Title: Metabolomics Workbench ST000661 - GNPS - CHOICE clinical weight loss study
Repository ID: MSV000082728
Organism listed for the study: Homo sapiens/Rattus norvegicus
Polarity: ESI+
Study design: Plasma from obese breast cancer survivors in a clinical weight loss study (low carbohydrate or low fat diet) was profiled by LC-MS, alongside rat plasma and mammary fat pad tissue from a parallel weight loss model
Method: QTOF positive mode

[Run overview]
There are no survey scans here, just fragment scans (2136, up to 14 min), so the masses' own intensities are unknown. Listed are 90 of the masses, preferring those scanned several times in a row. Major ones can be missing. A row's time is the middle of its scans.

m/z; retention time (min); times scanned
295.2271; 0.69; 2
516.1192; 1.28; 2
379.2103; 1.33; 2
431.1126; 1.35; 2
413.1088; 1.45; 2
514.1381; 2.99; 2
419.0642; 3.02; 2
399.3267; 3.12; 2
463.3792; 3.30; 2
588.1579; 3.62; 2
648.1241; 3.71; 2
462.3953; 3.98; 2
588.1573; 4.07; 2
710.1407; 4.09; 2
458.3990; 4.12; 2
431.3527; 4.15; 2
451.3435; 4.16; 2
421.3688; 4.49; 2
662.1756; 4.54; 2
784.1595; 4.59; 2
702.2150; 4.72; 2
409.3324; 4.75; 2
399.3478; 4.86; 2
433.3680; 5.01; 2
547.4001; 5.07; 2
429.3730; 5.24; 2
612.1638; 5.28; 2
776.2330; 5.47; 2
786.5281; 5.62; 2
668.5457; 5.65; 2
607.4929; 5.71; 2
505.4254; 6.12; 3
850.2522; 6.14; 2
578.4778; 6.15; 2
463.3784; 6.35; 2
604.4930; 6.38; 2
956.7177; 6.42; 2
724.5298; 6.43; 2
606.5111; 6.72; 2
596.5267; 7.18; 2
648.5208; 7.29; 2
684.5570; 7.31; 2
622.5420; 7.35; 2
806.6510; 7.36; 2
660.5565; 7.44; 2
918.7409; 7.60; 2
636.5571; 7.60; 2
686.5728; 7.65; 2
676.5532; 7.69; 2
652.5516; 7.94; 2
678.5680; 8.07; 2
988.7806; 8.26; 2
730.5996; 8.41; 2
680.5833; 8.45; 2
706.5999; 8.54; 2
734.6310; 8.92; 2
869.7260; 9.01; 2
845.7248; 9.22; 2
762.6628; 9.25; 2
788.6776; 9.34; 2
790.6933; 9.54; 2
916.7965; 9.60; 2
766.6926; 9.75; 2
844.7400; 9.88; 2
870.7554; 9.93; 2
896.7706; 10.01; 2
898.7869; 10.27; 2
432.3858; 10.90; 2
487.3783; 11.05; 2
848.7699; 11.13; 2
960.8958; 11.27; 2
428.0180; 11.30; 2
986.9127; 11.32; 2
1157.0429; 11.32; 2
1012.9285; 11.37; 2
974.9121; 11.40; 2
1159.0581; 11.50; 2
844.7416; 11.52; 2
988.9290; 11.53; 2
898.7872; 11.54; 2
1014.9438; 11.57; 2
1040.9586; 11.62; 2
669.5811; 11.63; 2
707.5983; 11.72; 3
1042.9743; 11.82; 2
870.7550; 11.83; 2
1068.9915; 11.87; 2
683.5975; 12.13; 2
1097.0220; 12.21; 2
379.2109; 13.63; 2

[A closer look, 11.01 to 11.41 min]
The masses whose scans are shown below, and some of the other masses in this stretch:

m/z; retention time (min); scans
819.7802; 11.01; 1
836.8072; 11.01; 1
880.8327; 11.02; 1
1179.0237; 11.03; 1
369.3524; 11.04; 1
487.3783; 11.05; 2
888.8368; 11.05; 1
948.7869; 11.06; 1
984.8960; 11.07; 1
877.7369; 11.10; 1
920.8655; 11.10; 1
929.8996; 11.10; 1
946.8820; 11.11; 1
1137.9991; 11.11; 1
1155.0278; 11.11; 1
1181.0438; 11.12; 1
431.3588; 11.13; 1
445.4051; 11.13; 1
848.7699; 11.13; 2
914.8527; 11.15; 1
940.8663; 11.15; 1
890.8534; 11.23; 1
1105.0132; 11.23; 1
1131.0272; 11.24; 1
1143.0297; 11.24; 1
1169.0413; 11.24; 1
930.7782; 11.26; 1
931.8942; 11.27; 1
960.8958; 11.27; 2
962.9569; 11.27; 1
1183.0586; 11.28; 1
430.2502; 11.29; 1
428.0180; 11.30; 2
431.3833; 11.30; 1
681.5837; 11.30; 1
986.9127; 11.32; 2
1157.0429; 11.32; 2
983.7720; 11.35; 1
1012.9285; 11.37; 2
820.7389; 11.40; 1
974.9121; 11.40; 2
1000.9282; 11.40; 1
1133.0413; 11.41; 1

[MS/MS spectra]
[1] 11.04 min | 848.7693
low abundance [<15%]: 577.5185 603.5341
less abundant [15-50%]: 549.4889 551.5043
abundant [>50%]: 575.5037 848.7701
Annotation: Lipid: TG 50:2 (C53H98O6, [M+NH4]+).
Annotated peaks:
- 848.7701 precursor
- 603.5341 C39H71O4+
- 577.5185 C37H69O4+
- 575.5037 C37H67O4+
- 551.5043 C35H67O4+
- 549.4889 C35H65O4+

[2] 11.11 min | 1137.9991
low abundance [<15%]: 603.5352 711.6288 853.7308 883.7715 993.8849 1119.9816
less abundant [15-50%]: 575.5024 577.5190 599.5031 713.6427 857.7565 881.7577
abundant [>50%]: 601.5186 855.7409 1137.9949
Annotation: Ion formula probably C73H133O8+. Estimated probability 0.64.
Ranked candidates for C73H132O8 [M+H]+:
- CCCCCC=CCC=CCCCCCCCC(=O)OCC(COC(=O)CCCCCCCC=CCC=CCCCCC)OC(=O)CCCCCC(CCCCCCCCCCC)OC(=O)CCCCCCCCCCCCCCC: 0.07
- CCCCCC=CCC=CCCCCCCCC(=O)OCC(COC(=O)CCCCCCCC=CCC=CCCCCC)OC(=O)CCCC(CCCCCCCCCCCCC)OC(=O)CCCCCCCCCCCCCCC: 0.06
- CCCCCC=CCC=CCCCCCCCC(=O)OCC(COC(=O)CCCC(CCCCCCCCCCCCC)OC(=O)CCCCCCCCCCCCCCC)OC(=O)CCCCCCCC=CCC=CCCCCC: 0.04
- something else: 0.83
Annotated peaks:
- 1137.9949 precursor
- 993.8849 C65H117O6+
- 883.7715 C57H103O6+
- 881.7577 C57H101O6+
- 857.7565 C55H101O6+
- 855.7409 C55H99O6+
- 853.7308 C55H97O6+
- 713.6427 C47H85O4+
- 711.6288 C47H83O4+

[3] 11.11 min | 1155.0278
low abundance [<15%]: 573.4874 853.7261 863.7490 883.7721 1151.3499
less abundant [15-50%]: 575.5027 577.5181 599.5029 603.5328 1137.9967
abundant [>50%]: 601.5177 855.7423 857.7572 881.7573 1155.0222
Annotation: Ion C73H136NO8+, likely [M+NH4]+ of C73H132O8; structure open. Estimated probability 0.99.
Ranked candidates for C73H132O8 [M+NH4]+:
- CCCCCC=CCC=CCCCCCCCC(=O)OCC(COC(=O)CCCCCCCC=CCC=CCCCCC)OC(=O)CCCCCCCC(CCCCCCCCC)OC(=O)CCCCCCCCCCCCCCC: 0.22
- CCCCCC=CCC=CCCCCCCCC(=O)OCC(COC(=O)CCCCCCCC=CCC=CCCCCC)OC(=O)CCCCCC(CCCCCCCCCCC)OC(=O)CCCCCCCCCCCCCCC: 0.18
- CCCCCC=CCC=CCCCCCCCC(=O)OCC(COC(=O)CCCCCCCC=CCC=CCCCCC)OC(=O)CCCC(CCCCCCCCCCCCC)OC(=O)CCCCCCCCCCCCCCC: 0.13
- something else: 0.47
Annotated peaks:
- 1155.0222 precursor
- 1137.9967 C73H133O8+ (NH3 lost)
- 883.7721 C57H103O6+
- 881.7573 C57H101O6+
- 857.7572 C55H101O6+
- 855.7423 C55H99O6+
- 853.7261 C55H97O6+

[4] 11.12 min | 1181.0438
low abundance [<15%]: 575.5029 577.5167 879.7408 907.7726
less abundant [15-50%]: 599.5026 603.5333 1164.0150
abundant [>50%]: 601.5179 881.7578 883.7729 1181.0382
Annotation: Ion formula probably C75H138NO8+. Estimated probability 0.65.
Annotated peaks:
- 1181.0382 precursor
- 1164.0150 C75H135O8+ (NH3 lost)
- 907.7726 C59H103O6+
- 883.7729 C57H103O6+
- 881.7578 C57H101O6+
- 879.7408 C57H99O6+

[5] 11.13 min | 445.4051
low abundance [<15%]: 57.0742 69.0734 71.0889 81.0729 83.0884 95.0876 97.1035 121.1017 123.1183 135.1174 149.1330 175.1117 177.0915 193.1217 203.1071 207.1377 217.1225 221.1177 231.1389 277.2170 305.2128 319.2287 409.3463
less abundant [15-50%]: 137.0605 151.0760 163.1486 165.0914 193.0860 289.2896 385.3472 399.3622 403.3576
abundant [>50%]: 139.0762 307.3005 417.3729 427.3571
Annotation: Ion formula probably C30H53O2+. Estimated probability 0.53.
Annotated peaks:
- 417.3729 C28H49O2+ (C2H4 lost)
- 403.3576 C27H47O2+ (C3H6 lost)
- 399.3622 C28H47O+ (C2H6O lost)
- 385.3472 C27H45O+ (C3H8O lost)
- 307.3005 C21H39O+
- 289.2896 C21H37+
- 277.2170 C18H29O2+
- 207.1377 C13H19O2+
- 193.1217 C12H17O2+
- 177.0915 C11H13O2+
- 175.1117 C12H15O+
- 165.0914 C10H13O2+
- 163.1486 C12H19+
- 151.0760 C9H11O2+
- 149.1330 C11H17+
- 139.0762 C8H11O2+
- 137.0605 C8H9O2+
- 135.1174 C10H15+
- 121.1017 C9H13+

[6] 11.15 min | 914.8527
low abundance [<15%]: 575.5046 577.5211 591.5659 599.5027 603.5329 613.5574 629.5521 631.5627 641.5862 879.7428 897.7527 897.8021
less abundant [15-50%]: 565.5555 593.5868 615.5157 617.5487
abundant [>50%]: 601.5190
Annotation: Ion formula probably C59H112NO5+.
Annotated peaks:
- 641.5862 C43H77O3+
- 629.5521 C41H73O4+
- 617.5487 C40H73O4+
- 613.5574 C41H73O3+
- 603.5329 C39H71O4+
- 601.5190 C39H69O4+
- 593.5868 C39H77O3+
- 577.5211 C37H69O4+
- 575.5046 C37H67O4+
- 565.5555 C37H73O3+

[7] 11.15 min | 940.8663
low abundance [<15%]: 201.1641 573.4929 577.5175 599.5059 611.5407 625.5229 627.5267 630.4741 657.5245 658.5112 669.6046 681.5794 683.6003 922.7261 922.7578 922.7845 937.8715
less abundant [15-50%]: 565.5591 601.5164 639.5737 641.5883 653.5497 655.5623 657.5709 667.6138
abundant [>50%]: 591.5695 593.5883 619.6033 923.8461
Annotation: Ion formula C61H114NO5+; adduct and structure open. Estimated probability 0.99.
Annotated peaks:
- 923.8461 C61H111O5+ (NH3 lost)
- 683.6003 C45H79O4+
- 657.5709 C42H75NO4+•
- 641.5883 C43H77O3+
- 639.5737 C43H75O3+
- 627.5267 C40H69NO4+•
- 619.6033 C41H79O3+
- 611.5407 C41H71O3+
- 601.5164 C39H69O4+
- 599.5059 C39H67O4+
- 593.5883 C39H77O3+
- 591.5695 C39H75O3+
- 577.5175 C37H69O4+
- 201.1641 C15H21+

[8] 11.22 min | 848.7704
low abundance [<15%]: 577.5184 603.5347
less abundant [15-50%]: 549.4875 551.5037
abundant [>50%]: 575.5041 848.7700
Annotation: Level 3: TG 50:2 | C53H98O6 | [M+NH4]+. Sum composition; the individual chains are not resolved.
Annotated peaks:
- 848.7700 precursor
- 603.5347 C39H71O4+
- 577.5184 C37H69O4+
- 575.5041 C37H67O4+
- 551.5037 C35H67O4+
- 549.4875 C35H65O4+

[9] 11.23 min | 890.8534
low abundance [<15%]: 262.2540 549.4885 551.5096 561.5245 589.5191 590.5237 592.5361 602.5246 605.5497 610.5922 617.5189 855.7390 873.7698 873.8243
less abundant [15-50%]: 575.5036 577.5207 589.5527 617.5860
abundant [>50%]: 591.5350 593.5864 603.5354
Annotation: Ion formula probably C57H112NO5+.
Annotated peaks:
- 873.8243 C57H109O5+ (NH3 lost)
- 617.5860 C41H77O3+
- 605.5497 C39H73O4+
- 593.5864 C39H77O3+
- 591.5350 C38H71O4+
- 577.5207 C37H69O4+
- 561.5245 C37H69O3+
- 549.4885 C35H65O4+
- 262.2540 C18H32N+

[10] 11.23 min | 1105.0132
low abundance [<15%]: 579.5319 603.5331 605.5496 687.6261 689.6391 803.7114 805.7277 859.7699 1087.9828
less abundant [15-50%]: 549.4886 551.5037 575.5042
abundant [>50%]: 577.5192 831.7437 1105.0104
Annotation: [M+NH4]+ of C69H130O8: CCCCCCCCC=CCCCCCCCC(=O)OC(CCCCCCCCC)CCCCCC(=O)OCC(COC(=O)CCCCCCCCCCCCCCC)OC(=O)CCCCCCCCCCCCCCC, or an isomer much like it.

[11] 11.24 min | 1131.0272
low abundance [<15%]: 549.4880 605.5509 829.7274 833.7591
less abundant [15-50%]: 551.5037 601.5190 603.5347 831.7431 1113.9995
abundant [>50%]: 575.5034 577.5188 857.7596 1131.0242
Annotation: Ion C71H136NO8+, likely [M+NH4]+ of C71H132O8; structure open.

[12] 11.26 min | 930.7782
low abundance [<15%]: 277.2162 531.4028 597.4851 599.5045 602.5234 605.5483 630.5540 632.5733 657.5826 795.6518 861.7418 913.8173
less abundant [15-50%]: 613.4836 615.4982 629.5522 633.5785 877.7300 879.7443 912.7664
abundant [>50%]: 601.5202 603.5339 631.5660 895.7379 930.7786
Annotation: Ion formula probably C57H104NO8+.
Annotated peaks:
- 930.7786 precursor
- 912.7664 C57H102NO7+ (H2O lost)
- 895.7379 C57H99O7+ (H2O + NH3 lost)
- 877.7300 C57H97O6+ (2 H2O + NH3 lost)
- 657.5826 C43H77O4+
- 631.5660 C41H75O4+
- 629.5522 C41H73O4+
- 615.4982 C39H67O5+
- 613.4836 C39H65O5+
- 605.5483 C39H73O4+
- 603.5339 C39H71O4+
- 601.5202 C39H69O4+
- 599.5045 C39H67O4+
- 597.4851 C39H65O4+
- 531.4028 C33H55O5+
- 277.2162 C18H29O2+

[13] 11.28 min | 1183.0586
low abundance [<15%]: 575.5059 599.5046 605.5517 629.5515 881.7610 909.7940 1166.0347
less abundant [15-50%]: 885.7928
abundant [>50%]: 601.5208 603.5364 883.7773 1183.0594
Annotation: Ion C75H140NO8+, likely [M+NH4]+ of C75H136O8; structure open.

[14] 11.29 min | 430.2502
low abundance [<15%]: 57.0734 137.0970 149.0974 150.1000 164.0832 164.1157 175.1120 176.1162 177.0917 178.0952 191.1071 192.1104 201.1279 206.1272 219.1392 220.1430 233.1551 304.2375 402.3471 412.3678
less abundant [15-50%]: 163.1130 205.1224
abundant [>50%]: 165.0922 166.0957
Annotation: Small ions: 165.0922 C10H13O2+, 163.1130 C11H15O+, 137.0970 C9H13O+.

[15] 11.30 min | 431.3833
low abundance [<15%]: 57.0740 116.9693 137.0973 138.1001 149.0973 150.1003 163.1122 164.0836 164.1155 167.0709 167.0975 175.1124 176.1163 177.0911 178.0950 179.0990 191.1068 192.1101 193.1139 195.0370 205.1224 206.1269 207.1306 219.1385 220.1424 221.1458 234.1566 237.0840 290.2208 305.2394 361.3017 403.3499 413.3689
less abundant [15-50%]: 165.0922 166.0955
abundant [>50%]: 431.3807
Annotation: Small ions: 165.0922 C10H13O2+, 149.0973 C10H13O+, 137.0973 C9H13O+.

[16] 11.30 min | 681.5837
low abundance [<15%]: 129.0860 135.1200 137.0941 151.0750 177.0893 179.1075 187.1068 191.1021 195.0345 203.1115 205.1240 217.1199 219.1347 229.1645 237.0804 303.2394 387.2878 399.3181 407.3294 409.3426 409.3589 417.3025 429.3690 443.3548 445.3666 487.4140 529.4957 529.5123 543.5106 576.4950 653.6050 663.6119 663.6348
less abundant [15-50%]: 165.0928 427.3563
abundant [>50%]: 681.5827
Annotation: Ion formula probably C45H77O4+. Estimated probability 0.51.
Annotated peaks:
- 681.5827 precursor
- 529.4957 C36H65O2+
- 487.4140 C32H55O3+
- 445.3666 C29H49O3+
- 443.3548 C29H47O3+
- 427.3563 C29H47O2+
- 417.3025 C26H41O4+
- 407.3294 C29H43O+
- 387.2878 C25H39O3+
- 205.1240 C13H17O2+
- 179.1075 C11H15O2+
- 151.0750 C9H11O2+

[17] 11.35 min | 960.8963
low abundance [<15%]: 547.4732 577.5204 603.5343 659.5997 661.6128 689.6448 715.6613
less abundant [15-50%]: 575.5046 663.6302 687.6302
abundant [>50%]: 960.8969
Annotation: Level 3: TG 58:2 | C61H114O6 | [M+NH4]+. Only the total of carbons and double bonds is known.
Annotated peaks:
- 960.8969 precursor
- 715.6613 C47H87O4+
- 689.6448 C45H85O4+
- 687.6302 C45H83O4+
- 663.6302 C43H83O4+
- 661.6128 C43H81O4+
- 659.5997 C43H79O4+
- 603.5343 C39H71O4+
- 577.5204 C37H69O4+
- 575.5046 C37H67O4+
- 547.4732 C35H63O4+

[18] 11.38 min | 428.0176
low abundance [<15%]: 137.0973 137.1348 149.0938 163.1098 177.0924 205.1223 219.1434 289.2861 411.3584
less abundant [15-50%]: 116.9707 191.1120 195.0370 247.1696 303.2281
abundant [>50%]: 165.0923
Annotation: Small ions: 165.0923 C10H13O2+, 137.0973 C9H13O+.

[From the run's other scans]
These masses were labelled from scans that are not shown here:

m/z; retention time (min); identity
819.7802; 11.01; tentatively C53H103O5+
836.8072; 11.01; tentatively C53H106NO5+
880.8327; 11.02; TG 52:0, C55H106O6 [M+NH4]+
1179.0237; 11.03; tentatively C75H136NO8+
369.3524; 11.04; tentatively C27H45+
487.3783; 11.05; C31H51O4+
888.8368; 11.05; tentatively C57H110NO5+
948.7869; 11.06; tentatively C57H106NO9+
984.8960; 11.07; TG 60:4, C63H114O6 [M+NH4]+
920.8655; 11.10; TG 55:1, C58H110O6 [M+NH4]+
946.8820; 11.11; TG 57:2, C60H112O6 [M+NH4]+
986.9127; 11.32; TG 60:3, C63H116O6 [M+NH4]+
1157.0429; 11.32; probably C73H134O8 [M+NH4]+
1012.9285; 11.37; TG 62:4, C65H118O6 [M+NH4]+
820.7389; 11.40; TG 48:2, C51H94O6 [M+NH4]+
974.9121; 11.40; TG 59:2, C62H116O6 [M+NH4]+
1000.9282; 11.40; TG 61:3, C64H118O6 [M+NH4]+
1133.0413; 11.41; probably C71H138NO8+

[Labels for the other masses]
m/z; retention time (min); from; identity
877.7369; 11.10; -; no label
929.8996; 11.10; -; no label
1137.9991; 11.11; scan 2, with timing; probably [M+H]+ of the molecule that gives 1155.0278 (C73H132O8)
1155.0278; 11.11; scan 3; probably C73H132O8 [M+NH4]+
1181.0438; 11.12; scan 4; tentatively C75H138NO8+
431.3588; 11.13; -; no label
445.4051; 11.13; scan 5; tentatively C30H53O2+
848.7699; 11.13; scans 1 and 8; TG 50:2, C53H98O6 [M+NH4]+
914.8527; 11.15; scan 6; tentatively C59H112NO5+
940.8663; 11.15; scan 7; C61H114NO5+
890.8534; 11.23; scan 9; tentatively C57H112NO5+
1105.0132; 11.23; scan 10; likely CCCCCCCCC=CCCCCCCCC(=O)OC(CCCCCCCCC)CCCCCC(=O)OCC(COC(=O)CCCCCCCCCCCCCCC)OC(=O)CCCCCCCCCCCCCCC or an isomer, C69H130O8 [M+NH4]+
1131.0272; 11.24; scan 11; probably C71H132O8 [M+NH4]+
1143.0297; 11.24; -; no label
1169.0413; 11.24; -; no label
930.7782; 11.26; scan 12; tentatively C57H104NO8+
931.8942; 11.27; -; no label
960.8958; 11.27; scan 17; TG 58:2, C61H114O6 [M+NH4]+
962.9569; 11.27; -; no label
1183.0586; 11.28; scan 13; probably C75H136O8 [M+NH4]+
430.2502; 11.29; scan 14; no label
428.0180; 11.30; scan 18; no label
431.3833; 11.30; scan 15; no label
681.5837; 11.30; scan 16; tentatively C45H77O4+
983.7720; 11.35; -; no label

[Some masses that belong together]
- At 11.11 min, 2 masses probably come from one molecule, C73H132O8: 1155.0278 [M+NH4]+ and 1137.9991 [M+H]+.